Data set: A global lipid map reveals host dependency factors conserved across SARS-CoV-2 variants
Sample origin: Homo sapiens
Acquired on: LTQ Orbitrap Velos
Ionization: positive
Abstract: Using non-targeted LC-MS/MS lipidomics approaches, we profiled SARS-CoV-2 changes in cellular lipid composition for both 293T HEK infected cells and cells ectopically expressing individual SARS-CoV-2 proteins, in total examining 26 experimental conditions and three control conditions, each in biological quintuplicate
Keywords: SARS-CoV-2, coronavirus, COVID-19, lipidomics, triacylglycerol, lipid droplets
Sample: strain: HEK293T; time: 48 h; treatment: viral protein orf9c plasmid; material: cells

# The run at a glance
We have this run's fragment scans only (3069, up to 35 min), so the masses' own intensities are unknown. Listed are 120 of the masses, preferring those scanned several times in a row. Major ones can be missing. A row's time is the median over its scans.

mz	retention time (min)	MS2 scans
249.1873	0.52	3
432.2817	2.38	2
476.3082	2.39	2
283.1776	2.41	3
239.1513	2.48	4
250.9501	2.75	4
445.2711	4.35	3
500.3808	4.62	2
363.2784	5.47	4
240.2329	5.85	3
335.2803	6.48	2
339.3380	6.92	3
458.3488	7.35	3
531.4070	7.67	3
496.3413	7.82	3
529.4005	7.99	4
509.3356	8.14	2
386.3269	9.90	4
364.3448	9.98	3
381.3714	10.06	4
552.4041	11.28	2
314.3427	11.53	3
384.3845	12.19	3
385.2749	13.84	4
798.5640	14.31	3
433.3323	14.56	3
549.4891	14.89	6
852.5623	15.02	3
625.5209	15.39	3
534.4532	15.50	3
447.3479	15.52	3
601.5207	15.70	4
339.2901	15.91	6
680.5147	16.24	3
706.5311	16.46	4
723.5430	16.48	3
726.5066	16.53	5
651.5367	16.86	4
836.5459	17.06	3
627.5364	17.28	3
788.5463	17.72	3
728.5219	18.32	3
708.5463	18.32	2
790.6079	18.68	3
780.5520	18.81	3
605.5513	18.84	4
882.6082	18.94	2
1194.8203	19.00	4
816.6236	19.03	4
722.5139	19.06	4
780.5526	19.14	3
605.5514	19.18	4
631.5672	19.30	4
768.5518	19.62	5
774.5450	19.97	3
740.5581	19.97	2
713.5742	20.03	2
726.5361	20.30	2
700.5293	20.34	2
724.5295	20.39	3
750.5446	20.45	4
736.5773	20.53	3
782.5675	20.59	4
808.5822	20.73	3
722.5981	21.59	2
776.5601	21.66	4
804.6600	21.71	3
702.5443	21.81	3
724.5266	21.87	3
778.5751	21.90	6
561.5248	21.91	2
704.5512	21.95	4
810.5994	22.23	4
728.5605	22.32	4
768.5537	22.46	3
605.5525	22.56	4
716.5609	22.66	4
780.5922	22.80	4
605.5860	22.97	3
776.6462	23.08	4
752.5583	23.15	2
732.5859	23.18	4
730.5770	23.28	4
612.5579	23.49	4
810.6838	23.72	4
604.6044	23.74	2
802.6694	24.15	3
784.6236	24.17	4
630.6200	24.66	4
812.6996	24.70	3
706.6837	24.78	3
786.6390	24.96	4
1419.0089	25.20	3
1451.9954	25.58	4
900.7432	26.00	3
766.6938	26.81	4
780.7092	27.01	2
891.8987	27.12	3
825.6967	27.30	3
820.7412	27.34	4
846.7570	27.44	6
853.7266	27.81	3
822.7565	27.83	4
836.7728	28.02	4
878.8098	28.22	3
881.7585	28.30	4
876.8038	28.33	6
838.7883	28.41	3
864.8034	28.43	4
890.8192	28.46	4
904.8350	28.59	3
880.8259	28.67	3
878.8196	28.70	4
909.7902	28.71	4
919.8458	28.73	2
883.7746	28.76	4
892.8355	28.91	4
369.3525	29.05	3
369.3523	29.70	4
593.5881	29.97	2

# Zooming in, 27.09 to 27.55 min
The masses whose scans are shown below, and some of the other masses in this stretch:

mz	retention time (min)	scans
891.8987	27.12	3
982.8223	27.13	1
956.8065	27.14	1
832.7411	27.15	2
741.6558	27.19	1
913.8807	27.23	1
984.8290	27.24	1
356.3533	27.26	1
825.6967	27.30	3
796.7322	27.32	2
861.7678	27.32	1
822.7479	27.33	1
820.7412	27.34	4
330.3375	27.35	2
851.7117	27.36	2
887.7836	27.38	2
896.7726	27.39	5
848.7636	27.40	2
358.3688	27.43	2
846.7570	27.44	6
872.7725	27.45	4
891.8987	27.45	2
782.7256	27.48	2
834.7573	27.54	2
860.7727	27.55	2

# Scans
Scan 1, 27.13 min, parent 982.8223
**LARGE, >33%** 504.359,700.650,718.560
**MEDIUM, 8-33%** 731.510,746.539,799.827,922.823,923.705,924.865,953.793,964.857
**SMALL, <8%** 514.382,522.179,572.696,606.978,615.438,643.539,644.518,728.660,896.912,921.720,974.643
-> Composition C58H113NO8P+; not identified further. Another ion of the same compound would help confirm this.

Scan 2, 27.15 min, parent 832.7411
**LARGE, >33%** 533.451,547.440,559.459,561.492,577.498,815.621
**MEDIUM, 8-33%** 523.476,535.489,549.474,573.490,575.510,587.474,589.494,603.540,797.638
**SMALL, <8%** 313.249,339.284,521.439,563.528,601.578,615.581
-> Composition C52H98NO6+; not identified further.

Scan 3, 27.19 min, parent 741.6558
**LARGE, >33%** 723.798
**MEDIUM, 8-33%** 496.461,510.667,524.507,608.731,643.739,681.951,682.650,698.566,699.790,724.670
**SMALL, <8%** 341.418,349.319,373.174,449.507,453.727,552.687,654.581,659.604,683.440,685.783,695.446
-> Best ion formula, uncertain: C44H89N2O4S+. Another ion of the same compound would help confirm this.

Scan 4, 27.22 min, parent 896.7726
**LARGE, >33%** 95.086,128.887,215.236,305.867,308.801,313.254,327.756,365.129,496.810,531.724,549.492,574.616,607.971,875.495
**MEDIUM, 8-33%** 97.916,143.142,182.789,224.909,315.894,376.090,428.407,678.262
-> Composition C57H102NO6+; not identified further.

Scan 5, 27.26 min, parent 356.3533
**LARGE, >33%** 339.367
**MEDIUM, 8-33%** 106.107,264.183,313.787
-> Composition C22H46NO2+; not identified further.

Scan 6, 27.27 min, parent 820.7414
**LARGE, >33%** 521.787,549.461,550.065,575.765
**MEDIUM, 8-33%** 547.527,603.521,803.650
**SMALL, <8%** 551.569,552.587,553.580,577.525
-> Composition C51H98NO6+; not identified further. A better scan would help confirm this. Much of the strong signal is not assigned to this ion.

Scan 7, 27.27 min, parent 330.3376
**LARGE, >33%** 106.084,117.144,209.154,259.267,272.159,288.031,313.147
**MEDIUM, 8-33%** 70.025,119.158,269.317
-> Best ion formula, uncertain: C20H44NO2+. Much of the strong signal is not assigned to this ion.

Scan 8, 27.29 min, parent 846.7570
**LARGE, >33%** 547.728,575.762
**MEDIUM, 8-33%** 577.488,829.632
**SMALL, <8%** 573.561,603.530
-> Best ion formula, uncertain: C53H100NO6+. A better scan would help confirm this. Much of the strong signal is not assigned to this ion.

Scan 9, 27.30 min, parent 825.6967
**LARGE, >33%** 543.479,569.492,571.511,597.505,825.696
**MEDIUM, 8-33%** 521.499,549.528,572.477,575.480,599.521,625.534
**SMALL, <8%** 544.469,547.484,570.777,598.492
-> Ion C51H94NaO6+, likely [M+Na]+ of C51H94O6; structure open. Class: Glycerolipids. A better scan would help confirm this.
Assigned peaks:
  543.479 C36H63O3+
  571.511 C38H67O3+
  825.696 precursor

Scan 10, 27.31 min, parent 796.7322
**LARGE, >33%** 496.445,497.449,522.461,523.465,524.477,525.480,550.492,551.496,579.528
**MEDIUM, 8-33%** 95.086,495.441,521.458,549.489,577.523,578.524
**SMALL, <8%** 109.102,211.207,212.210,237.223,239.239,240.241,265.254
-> Low-mass fragments fit 109.102 C8H13+, 95.086 C7H11+.

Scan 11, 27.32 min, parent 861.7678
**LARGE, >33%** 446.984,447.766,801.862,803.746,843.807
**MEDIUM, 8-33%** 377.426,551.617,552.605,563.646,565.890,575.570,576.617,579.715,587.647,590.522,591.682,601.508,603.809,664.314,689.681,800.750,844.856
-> Best ion formula, uncertain: C53H101N2O6+. Another ion of the same compound would help confirm this.

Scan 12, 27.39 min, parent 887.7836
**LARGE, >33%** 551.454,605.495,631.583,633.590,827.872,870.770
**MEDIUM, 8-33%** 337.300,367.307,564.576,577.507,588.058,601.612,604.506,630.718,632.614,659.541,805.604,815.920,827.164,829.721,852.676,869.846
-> Best ion formula, uncertain: C55H103N2O6+. Another ion of the same compound would help confirm this.

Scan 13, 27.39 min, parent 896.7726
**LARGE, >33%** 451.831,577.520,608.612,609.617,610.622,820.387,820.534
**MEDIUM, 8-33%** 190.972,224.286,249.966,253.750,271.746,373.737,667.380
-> Ion C57H102NO6+, likely [M+NH4]+ of C57H98O6; structure open.

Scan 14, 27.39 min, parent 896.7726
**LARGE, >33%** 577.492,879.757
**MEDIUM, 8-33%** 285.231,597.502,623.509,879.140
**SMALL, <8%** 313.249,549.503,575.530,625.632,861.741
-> Best ion formula, uncertain: C57H102NO6+.

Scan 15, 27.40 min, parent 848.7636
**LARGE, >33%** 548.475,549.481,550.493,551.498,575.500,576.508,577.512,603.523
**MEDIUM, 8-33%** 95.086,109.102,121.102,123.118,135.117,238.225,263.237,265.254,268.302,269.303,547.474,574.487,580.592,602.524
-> Best ion formula, uncertain: C53H100NO6+. What was isolated is the M+2 isotope of that ion.

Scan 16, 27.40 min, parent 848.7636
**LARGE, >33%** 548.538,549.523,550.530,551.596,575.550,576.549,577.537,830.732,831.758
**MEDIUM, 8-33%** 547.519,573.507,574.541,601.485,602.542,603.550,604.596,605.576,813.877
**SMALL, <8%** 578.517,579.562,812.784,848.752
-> Best ion formula, uncertain: C53H100NO6+. What was isolated is the M+2 isotope of that ion.

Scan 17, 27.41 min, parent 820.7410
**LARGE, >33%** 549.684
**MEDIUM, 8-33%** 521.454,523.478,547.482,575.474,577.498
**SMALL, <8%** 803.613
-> Comes out with scan 9, and the two masses fit one molecule, C51H94O6, as [M+Na]+ there and [M+NH4]+ here. The ion is then C51H98NO6+.

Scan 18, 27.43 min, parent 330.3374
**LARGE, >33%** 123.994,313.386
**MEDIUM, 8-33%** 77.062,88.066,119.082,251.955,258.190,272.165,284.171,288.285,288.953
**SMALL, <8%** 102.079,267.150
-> Best ion formula, uncertain: C20H44NO2+. Much of the strong signal is not assigned to this ion.

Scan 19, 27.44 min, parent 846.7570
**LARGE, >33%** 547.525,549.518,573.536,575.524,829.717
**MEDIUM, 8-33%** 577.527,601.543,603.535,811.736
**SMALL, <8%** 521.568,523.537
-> Best ion formula, uncertain: C53H100NO6+.

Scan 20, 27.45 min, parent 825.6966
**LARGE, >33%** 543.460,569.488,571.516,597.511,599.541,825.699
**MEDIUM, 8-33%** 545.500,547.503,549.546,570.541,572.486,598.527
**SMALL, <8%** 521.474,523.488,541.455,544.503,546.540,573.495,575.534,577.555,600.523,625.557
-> Composition C51H94NaO6+; not identified further. A better scan would help confirm this.

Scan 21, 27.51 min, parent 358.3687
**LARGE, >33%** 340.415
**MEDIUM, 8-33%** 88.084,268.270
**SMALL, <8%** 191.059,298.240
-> Composition C22H48NO2+; not identified further. Much of the strong signal is not assigned to this ion.

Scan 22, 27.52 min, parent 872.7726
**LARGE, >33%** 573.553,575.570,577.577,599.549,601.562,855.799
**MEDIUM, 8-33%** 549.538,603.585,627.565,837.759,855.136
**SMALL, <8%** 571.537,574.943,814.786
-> Best ion formula, uncertain: C55H102NO6+.

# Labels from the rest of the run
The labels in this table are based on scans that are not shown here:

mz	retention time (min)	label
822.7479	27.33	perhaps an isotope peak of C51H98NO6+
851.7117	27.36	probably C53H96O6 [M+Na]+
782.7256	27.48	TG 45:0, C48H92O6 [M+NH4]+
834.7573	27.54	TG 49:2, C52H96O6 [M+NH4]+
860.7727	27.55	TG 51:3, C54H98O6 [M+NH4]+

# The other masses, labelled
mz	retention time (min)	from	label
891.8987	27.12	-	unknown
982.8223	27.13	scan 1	probably C58H113NO8P+
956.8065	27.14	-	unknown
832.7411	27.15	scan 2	probably C52H98NO6+
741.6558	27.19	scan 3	tentatively C44H89N2O4S+
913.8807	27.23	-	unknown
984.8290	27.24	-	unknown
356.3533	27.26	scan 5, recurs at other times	probably C22H46NO2+ (perhaps background, or a peak's tail)
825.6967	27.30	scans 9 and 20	probably C51H94O6 [M+Na]+
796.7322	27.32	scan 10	unknown
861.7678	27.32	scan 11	tentatively C53H101N2O6+
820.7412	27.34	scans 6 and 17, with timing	probably [M+NH4]+ of the molecule that gives 825.6967 (C51H94O6)
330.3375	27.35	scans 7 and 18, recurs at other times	tentatively C20H44NO2+ (the spectrum may be mixed) (perhaps background, or a peak's tail)
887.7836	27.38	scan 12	tentatively C55H103N2O6+
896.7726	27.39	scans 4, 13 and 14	probably C57H98O6 [M+NH4]+
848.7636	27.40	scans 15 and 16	perhaps an isotope peak of C53H100NO6+
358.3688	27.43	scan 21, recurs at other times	probably C22H48NO2+ (the spectrum may be mixed) (perhaps background, or a peak's tail)
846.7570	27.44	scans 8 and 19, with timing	probably [M+NH4]+ of the molecule that gives 851.7117 (C53H96O6)
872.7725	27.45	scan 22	tentatively C55H102NO6+
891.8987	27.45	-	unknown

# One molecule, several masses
- At 27.30 min, 2 masses probably come from one molecule, C51H94O6: 825.6967 [M+Na]+ and 820.7412 [M+NH4]+.
- At 27.36 min, 2 masses probably come from one molecule, C53H96O6: 851.7117 [M+Na]+ and 846.7570 [M+NH4]+.